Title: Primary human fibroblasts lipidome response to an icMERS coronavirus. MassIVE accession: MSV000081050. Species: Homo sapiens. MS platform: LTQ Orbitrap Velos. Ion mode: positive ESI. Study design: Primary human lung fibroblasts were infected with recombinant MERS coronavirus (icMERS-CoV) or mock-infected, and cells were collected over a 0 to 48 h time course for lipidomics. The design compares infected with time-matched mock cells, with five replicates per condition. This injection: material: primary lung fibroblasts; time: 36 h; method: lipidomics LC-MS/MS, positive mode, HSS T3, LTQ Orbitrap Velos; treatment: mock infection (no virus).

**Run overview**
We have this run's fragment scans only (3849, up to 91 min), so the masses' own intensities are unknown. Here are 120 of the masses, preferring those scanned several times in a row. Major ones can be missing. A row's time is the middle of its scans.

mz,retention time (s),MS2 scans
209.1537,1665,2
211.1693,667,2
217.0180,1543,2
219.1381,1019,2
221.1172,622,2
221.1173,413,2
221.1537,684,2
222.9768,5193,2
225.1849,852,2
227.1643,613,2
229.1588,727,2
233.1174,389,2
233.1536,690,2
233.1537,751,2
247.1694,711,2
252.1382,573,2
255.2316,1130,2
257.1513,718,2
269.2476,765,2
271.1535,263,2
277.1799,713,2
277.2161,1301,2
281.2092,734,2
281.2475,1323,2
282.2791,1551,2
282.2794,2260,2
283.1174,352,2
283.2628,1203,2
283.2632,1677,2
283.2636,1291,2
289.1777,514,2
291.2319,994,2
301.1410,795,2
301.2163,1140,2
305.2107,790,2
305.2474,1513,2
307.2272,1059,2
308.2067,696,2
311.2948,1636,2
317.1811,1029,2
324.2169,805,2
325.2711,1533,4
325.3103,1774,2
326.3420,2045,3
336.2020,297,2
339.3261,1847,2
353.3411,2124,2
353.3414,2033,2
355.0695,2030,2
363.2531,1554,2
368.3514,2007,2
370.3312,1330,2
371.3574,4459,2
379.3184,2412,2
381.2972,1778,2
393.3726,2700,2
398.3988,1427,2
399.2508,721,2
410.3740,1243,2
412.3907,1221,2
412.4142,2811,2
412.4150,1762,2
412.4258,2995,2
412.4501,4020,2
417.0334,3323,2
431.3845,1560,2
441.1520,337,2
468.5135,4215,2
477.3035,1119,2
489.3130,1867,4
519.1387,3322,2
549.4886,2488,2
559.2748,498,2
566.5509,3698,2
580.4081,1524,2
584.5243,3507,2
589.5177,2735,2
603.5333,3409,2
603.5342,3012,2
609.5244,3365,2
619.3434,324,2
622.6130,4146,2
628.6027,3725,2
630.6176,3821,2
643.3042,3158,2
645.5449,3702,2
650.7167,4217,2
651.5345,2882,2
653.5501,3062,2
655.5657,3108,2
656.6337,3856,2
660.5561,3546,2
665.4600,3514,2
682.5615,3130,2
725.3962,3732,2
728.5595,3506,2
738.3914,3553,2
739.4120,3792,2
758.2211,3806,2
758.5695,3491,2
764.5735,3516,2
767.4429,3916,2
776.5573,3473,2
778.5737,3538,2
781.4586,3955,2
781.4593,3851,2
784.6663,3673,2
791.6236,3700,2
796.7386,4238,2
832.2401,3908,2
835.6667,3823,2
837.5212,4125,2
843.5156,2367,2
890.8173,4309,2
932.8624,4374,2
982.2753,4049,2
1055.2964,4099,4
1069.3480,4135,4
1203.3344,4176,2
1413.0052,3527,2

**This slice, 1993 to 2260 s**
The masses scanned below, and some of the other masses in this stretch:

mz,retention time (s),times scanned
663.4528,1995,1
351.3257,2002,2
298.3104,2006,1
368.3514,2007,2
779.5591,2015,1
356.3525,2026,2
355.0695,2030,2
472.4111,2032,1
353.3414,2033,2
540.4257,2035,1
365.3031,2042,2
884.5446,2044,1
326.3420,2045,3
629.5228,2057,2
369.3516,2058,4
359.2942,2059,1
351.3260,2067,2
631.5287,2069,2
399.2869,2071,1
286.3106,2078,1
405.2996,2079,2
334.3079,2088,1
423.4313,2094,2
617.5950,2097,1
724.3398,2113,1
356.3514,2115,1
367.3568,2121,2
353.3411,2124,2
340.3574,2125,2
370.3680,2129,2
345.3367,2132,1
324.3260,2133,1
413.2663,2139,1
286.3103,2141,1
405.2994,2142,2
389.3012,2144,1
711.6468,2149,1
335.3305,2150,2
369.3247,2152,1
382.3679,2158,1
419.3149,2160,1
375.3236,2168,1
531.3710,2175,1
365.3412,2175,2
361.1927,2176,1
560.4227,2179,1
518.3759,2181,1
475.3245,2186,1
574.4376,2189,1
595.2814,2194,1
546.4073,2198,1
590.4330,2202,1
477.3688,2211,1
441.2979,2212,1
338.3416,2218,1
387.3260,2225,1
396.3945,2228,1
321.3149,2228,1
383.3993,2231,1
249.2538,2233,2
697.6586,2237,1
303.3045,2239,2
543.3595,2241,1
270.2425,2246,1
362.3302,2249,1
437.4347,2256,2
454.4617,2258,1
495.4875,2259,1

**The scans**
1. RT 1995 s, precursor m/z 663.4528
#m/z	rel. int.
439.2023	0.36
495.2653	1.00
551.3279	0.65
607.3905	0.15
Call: [M+H]+, C42H63O4P, CC(C)(C)c1ccc(OP(=O)(Oc2ccc(C(C)(C)C)cc2C(C)(C)C)Oc2ccc(C(C)(C)C)cc2C(C)(C)C)c(C(C)(C)C)c1, Tris(2,4-di-tert-butylphenyl)phosphate [level 2].
Peak formulas, by exact mass:
- 439.2023: C26H32O4P+
- 495.2653: C30H40O4P+ loss of C12H24
- 551.3279: C34H48O4P+ loss of C8H16
- 607.3905: C38H56O4P+ loss of C4H8

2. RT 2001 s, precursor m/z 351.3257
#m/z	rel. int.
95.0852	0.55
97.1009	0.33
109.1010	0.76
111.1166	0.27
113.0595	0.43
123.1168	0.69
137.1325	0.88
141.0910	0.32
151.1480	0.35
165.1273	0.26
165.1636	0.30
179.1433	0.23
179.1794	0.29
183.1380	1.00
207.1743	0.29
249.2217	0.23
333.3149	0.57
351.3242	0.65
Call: Ion formula C23H43O2+; adduct and structure open. Estimated probability 0.98.
Peak formulas, by exact mass:
- 95.0852: C7H11+
- 97.1009: C7H13+
- 109.1010: C8H13+
- 111.1166: C8H15+
- 113.0595: C6H9O2+
- 123.1168: C9H15+
- 137.1325: C10H17+
- 141.0910: C8H13O2+
- 151.1480: C11H19+
- 165.1273: C11H17O+ loss of C12H26O
- 165.1636: C12H21+ loss of C11H22O2
- 179.1433: C12H19O+ loss of C11H24O
- 179.1794: C13H23+ loss of C10H20O2
- 183.1380: C11H19O2+ loss of C12H24
- 207.1743: C14H23O+ loss of C9H20O
- 249.2217: C17H29O+ loss of C6H14O
- 333.3149: C23H41O+ loss of H2O
- 351.3242: C23H43O2+ precursor

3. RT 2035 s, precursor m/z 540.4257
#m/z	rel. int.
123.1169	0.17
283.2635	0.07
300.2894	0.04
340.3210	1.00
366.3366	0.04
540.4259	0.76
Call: Ion formula C31H58NO6+; adduct and structure open. Estimated probability 0.99. Likely class: Fatty Acyls.
Peak formulas, by exact mass:
- 123.1169: C9H15+
- 283.2635: C18H35O2+
- 300.2894: C18H38NO2+
- 340.3210: C21H42NO2+
- 366.3366: C23H44NO2+ loss of C8H14O4
- 540.4259: C31H58NO6+ precursor

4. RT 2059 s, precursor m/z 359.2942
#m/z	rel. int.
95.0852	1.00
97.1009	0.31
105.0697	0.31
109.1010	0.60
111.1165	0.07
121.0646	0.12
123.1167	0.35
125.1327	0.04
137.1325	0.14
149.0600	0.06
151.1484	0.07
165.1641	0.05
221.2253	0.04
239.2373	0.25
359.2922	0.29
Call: Ion formula C24H39O2+; adduct and structure open. Estimated probability 0.99.
Peak formulas, by exact mass:
- 95.0852: C7H11+
- 97.1009: C7H13+
- 105.0697: C8H9+
- 109.1010: C8H13+
- 111.1165: C8H15+
- 121.0646: C8H9O+
- 123.1167: C9H15+
- 125.1327: C9H17+
- 137.1325: C10H17+
- 149.0600: C9H9O2+
- 151.1484: C11H19+
- 165.1641: C12H21+ loss of C12H18O2
- 221.2253: C16H29+ loss of C8H10O2
- 239.2373: C16H31O+ loss of C8H8O
- 359.2922: C24H39O2+ precursor

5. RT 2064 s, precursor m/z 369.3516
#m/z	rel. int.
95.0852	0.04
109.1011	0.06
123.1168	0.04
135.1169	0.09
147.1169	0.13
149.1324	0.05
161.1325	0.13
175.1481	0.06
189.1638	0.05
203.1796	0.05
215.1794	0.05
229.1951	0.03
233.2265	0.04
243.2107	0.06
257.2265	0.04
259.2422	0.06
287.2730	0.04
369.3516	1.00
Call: Ion formula C27H45+; adduct and structure open. Estimated probability 1.00. Likely class: Steroids and steroid derivatives.
Peak formulas, by exact mass:
- 95.0852: C7H11+
- 109.1011: C8H13+
- 123.1168: C9H15+
- 135.1169: C10H15+
- 147.1169: C11H15+
- 149.1324: C11H17+
- 161.1325: C12H17+
- 175.1481: C13H19+ loss of C14H26
- 189.1638: C14H21+ loss of C13H24
- 203.1796: C15H23+ loss of C12H22
- 215.1794: C16H23+ loss of C11H22
- 229.1951: C17H25+ loss of C10H20
- 233.2265: C17H29+ loss of C10H16
- 243.2107: C18H27+ loss of C9H18
- 257.2265: C19H29+ loss of C8H16
- 259.2422: C19H31+ loss of C8H14
- 287.2730: C21H35+ loss of C6H10
- 369.3516: C27H45+ precursor

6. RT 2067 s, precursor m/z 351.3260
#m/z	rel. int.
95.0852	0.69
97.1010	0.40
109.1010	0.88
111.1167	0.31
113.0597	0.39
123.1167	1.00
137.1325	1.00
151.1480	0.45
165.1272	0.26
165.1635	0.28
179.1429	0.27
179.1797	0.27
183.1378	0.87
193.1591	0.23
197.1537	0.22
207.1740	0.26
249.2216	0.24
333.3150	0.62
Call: Ion formula C23H43O2+; adduct and structure open. Estimated probability 0.98.
Peak formulas, by exact mass:
- 95.0852: C7H11+
- 97.1010: C7H13+
- 109.1010: C8H13+
- 111.1167: C8H15+
- 113.0597: C6H9O2+
- 123.1167: C9H15+
- 137.1325: C10H17+
- 151.1480: C11H19+
- 165.1272: C11H17O+ loss of C12H26O
- 165.1635: C12H21+ loss of C11H22O2
- 179.1429: C12H19O+ loss of C11H24O
- 179.1797: C13H23+ loss of C10H20O2
- 183.1378: C11H19O2+ loss of C12H24
- 193.1591: C13H21O+ loss of C10H22O
- 197.1537: C12H21O2+ loss of C11H22
- 207.1740: C14H23O+ loss of C9H20O
- 249.2216: C17H29O+ loss of C6H14O
- 333.3150: C23H41O+ loss of H2O

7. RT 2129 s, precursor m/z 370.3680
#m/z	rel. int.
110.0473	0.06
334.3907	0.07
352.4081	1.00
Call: Tentative composition C23H48NO2+. Some main peaks are unassigned, so the spectrum may be mixed.

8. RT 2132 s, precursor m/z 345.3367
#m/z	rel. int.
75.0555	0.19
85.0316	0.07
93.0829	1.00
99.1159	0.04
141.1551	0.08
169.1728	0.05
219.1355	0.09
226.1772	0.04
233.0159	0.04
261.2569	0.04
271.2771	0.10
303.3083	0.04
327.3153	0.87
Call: Tentative composition C21H45O3+. This scan alone may not settle the call. Some main peaks are unassigned, so the spectrum may be mixed.

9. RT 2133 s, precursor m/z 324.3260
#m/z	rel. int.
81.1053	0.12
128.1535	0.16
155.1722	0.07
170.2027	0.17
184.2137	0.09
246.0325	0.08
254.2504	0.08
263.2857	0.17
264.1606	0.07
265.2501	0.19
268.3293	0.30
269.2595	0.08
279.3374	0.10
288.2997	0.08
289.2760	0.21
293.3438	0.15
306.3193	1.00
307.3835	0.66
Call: Tentative composition C21H42NO+. This scan alone may not settle the call.

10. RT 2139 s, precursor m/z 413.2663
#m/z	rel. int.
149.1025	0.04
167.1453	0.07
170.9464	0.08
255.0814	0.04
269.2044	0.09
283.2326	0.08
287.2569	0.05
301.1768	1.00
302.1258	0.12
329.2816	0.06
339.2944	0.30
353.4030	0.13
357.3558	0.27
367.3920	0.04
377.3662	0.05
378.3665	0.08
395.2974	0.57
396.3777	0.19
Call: Tentative composition C24H38NaO4+.

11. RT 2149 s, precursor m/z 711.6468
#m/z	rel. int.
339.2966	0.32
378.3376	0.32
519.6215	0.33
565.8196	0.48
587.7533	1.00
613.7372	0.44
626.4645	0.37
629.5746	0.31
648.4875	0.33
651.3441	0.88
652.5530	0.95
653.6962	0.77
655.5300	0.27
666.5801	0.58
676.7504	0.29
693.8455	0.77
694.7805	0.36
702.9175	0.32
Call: Tentative composition C42H88NaO6+. This ion alone may not settle the call. Some main peaks are unassigned, so the spectrum may be mixed.

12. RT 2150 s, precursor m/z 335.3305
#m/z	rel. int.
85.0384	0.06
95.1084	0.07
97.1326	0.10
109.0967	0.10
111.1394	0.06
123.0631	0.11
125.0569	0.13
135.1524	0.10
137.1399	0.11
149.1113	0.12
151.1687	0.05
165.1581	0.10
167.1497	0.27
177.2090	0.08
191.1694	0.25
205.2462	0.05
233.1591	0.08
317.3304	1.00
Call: Ion formula C23H43O+; adduct and structure open. This scan alone may not settle the call. Some main peaks are unassigned, so the spectrum may be mixed.

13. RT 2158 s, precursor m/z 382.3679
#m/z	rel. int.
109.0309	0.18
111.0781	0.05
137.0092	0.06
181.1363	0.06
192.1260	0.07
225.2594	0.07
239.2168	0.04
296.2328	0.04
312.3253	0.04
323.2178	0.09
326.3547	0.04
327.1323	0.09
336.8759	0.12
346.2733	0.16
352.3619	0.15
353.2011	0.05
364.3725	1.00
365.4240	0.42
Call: Tentative composition C24H48NO2+. Some main peaks are unassigned, so the spectrum may be mixed.

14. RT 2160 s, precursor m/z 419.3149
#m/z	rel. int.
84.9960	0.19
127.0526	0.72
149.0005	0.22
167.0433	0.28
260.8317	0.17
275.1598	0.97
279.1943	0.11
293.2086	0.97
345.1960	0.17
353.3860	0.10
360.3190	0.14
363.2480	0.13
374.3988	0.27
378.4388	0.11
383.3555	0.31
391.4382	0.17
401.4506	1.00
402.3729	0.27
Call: Tentative composition C26H43O4+. Some main peaks are unassigned, so the spectrum may be mixed.

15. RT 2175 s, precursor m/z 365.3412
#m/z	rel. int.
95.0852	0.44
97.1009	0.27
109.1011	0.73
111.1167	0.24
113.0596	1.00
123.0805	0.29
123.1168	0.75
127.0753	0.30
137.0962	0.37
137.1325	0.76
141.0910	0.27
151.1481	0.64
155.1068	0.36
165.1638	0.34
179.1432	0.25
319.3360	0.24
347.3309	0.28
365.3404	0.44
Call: Ion formula C24H45O2+; adduct and structure open. Estimated probability 0.96.
Peak formulas, by exact mass:
- 95.0852: C7H11+
- 97.1009: C7H13+
- 109.1011: C8H13+
- 111.1167: C8H15+
- 113.0596: C6H9O2+
- 123.0805: C8H11O+
- 123.1168: C9H15+
- 127.0753: C7H11O2+
- 137.0962: C9H13O+
- 137.1325: C10H17+
- 141.0910: C8H13O2+
- 151.1481: C11H19+
- 155.1068: C9H15O2+
- 165.1638: C12H21+
- 179.1432: C12H19O+ loss of C12H26O
- 319.3360: C23H43+ loss of CH2O2
- 347.3309: C24H43O+ loss of H2O
- 365.3404: C24H45O2+ precursor

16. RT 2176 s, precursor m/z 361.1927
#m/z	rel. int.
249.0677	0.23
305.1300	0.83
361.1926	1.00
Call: Tentative composition C21H30O3P+. Estimated probability 0.63. Likely class: Benzene and substituted derivatives.
Structure candidates for C21H29O3P [M+H]+, most likely first:
- CC(C)(C)c1ccc(OP(C)(=O)Oc2ccc(C(C)(C)C)cc2)cc1, p=12%
- CC(C)(C)c1ccccc1OP(C)(=O)Oc1ccccc1C(C)(C)C (in silico), p=3%
- other, p=85%
Peak formulas, by exact mass:
- 249.0677: C13H14O3P+ loss of C8H16
- 305.1300: C17H22O3P+ loss of C4H8
- 361.1926: C21H30O3P+ precursor

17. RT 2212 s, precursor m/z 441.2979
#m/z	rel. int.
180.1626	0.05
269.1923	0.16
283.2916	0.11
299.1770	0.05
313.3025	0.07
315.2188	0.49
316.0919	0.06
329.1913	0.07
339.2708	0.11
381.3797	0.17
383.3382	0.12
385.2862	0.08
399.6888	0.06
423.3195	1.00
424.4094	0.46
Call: Ion formula C26H42NaO4+; adduct and structure open. This ion alone may not settle the call.

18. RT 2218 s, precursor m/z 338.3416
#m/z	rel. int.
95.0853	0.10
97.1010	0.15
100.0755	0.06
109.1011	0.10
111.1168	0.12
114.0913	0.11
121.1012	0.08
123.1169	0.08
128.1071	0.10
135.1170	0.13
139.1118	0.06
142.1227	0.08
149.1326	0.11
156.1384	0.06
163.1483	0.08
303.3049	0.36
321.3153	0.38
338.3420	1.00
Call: FA 22:1 amide, C22H43NO, [M+H]+ (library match). Compound class: fatty acid amide.
Peak formulas, by exact mass:
- 97.1010: C7H13+
- 109.1011: C8H13+
- 111.1168: C8H15+
- 114.0913: C6H12NO+
- 121.1012: C9H13+
- 123.1169: C9H15+
- 128.1071: C7H14NO+
- 135.1170: C10H15+
- 139.1118: C9H15O+ loss of C13H29N
- 142.1227: C8H16NO+ loss of C14H28
- 149.1326: C11H17+
- 156.1384: C9H18NO+ loss of C13H26
- 163.1483: C12H19+
- 303.3049: C22H39+ loss of H2O + NH3
- 321.3153: C22H41O+ loss of NH3
- 338.3420: C22H44NO+ precursor

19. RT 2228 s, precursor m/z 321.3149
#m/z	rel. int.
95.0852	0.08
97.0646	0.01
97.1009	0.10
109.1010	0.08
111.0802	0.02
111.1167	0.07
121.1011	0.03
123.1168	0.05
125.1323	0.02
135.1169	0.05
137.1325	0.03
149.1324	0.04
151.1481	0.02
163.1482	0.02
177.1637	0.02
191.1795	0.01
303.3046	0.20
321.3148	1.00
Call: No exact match. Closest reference: Lactobacillic acid, CCCCCCC1CC1CCCCCCCCCC(=O)O ([M+H-H2O]+ 279.2682), shifted by +42.0470 (+C3H6). That gives C22H41O+.
Peak formulas, by exact mass:
- 95.0852: C7H11+
- 97.0646: C6H9O+
- 97.1009: C7H13+
- 109.1010: C8H13+
- 111.0802: C7H11O+
- 111.1167: C8H15+
- 121.1011: C9H13+
- 123.1168: C9H15+ loss of C13H26O
- 125.1323: C9H17+ loss of C13H24O
- 135.1169: C10H15+ loss of C12H26O
- 137.1325: C10H17+ loss of C12H24O
- 149.1324: C11H17+ loss of C11H24O
- 151.1481: C11H19+ loss of C11H22O
- 163.1482: C12H19+ loss of C10H22O
- 177.1637: C13H21+ loss of C9H20O
- 191.1795: C14H23+ loss of C8H18O
- 303.3046: C22H39+ loss of H2O
- 321.3148: C22H41O+ precursor

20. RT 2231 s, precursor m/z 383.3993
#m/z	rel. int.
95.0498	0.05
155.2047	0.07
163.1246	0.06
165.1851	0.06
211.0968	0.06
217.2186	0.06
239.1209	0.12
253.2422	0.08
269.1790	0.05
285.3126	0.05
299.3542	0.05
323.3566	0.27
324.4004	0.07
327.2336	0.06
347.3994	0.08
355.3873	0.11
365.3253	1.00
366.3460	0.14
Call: Ion formula C24H51N2O+; adduct and structure open. This scan alone may not settle the call. Some main peaks are unassigned, so the spectrum may be mixed.

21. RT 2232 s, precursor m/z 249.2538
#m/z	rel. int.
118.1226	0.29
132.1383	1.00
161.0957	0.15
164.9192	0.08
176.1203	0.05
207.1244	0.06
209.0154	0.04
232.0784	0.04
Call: Low-mass fragments fit 132.1383 C7H18NO+, 118.1226 C6H16NO+.

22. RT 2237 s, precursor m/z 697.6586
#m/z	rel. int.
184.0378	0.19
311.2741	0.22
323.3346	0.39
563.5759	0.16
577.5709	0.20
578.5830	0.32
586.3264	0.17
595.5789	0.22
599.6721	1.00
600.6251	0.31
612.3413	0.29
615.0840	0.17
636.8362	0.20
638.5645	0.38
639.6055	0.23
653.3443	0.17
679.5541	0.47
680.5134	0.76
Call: Ion formula C44H86N2NaO2+; adduct and structure open. This ion alone may not settle the call. Some main peaks are unassigned, so the spectrum may be mixed.

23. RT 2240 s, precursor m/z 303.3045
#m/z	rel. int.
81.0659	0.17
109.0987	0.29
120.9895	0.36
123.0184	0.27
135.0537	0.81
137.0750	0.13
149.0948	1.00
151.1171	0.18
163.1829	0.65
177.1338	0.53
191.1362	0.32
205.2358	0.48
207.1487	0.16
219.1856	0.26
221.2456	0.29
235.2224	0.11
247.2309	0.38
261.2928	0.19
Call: Ion formula C22H39+; adduct and structure open. This scan alone may not settle the call. Some main peaks are unassigned, so the spectrum may be mixed.

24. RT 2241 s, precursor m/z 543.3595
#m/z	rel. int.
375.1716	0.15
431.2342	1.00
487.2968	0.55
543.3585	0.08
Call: Likely formula C33H51O4P ([M+H]+, ion C33H52O4P+). Estimated probability 0.91.
Structure candidates for C33H51O4P [M+H]+, most likely first:
- CCC(C)OP1(=O)Oc2c(cc(C(C)(C)C)cc2C(C)(C)C)Cc2cc(C(C)(C)C)cc(C(C)(C)C)c2O1, p=11%
- other, p=89%
Peak formulas, by exact mass:
- 375.1716: C21H28O4P+ loss of C12H24
- 431.2342: C25H36O4P+ loss of C8H16
- 487.2968: C29H44O4P+ loss of C4H8
- 543.3585: C33H52O4P+ precursor

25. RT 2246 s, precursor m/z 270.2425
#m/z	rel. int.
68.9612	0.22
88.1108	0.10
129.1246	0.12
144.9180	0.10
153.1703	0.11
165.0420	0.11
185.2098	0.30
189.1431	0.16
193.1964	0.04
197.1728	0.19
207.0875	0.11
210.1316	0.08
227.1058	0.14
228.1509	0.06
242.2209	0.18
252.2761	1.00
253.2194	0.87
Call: Tentative composition C16H32NO2+. Some main peaks are unassigned, so the spectrum may be mixed.

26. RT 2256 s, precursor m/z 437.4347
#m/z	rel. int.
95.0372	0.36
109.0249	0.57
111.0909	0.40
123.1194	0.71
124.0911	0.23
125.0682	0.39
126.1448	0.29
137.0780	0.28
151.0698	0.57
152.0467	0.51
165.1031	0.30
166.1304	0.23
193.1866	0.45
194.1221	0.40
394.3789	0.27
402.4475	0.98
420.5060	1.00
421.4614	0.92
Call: Tentative composition C29H57O2+. This scan alone may not settle the call. Some main peaks are unassigned, so the spectrum may be mixed.

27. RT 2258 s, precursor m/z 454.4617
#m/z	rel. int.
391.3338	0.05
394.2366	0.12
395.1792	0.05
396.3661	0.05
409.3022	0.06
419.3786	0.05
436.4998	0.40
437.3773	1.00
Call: Tentative composition C29H60NO2+. This scan alone may not settle the call. Some main peaks are unassigned, so the spectrum may be mixed.

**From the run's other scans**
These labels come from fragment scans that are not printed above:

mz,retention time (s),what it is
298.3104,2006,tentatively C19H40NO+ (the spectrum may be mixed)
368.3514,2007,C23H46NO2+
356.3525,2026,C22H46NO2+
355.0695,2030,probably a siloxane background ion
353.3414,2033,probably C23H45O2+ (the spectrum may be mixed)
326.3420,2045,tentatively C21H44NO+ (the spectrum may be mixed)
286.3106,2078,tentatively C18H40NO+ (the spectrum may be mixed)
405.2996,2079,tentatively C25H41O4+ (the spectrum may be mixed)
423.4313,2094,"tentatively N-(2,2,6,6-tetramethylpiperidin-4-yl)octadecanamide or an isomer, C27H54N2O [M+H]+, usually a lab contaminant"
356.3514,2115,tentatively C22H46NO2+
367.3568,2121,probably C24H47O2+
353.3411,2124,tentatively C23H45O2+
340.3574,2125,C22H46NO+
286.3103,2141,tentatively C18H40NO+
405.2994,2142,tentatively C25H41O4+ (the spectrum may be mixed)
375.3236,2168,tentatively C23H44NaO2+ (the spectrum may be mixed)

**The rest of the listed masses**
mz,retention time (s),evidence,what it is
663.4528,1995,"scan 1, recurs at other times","putatively Tris(2,4-di-tert-butylphenyl)phosphate, C42H63O4P [M+H]+, usually a lab contaminant (perhaps background, or a peak's tail)"
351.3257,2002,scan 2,C23H43O2+
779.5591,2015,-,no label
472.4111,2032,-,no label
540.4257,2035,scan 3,C31H58NO6+
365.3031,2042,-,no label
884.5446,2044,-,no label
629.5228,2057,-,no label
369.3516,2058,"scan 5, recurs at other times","C27H45+ (perhaps background, or a peak's tail)"
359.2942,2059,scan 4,C24H39O2+
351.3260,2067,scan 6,C23H43O2+
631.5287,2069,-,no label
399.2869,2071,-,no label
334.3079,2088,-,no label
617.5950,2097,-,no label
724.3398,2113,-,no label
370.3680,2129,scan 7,tentatively C23H48NO2+ (the spectrum may be mixed)
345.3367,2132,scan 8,tentatively C21H45O3+ (the spectrum may be mixed)
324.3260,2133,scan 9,tentatively C21H42NO+
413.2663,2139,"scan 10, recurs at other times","tentatively C24H38NaO4+ (perhaps background, or a peak's tail)"
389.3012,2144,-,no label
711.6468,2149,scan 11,tentatively C42H88NaO6+ (the spectrum may be mixed)
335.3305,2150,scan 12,probably C23H43O+ (the spectrum may be mixed)
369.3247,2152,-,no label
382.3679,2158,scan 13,tentatively C24H48NO2+ (the spectrum may be mixed)
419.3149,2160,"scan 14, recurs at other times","tentatively C26H43O4+ (the spectrum may be mixed) (perhaps background, or a peak's tail)"
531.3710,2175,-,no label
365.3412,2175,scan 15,C24H45O2+
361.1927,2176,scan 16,tentatively C21H30O3P+
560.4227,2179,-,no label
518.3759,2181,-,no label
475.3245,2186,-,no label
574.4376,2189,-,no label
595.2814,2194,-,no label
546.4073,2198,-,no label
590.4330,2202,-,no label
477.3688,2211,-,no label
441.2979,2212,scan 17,probably C26H42NaO4+
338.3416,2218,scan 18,"putatively FA 22:1 amide, C22H43NO [M+H]+, usually a lab contaminant"
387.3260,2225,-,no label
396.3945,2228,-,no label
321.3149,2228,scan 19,C22H41O+
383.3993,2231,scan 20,probably C24H51N2O+ (the spectrum may be mixed)
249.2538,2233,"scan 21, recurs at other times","no label (perhaps background, or a peak's tail)"
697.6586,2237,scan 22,probably C44H86N2NaO2+ (the spectrum may be mixed)
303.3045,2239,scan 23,probably C22H39+ (the spectrum may be mixed)
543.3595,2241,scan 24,probably C33H51O4P [M+H]+
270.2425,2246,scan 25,tentatively C16H32NO2+ (the spectrum may be mixed)
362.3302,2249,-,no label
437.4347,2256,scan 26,tentatively C29H57O2+ (the spectrum may be mixed)
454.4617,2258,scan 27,tentatively C29H60NO2+ (the spectrum may be mixed)
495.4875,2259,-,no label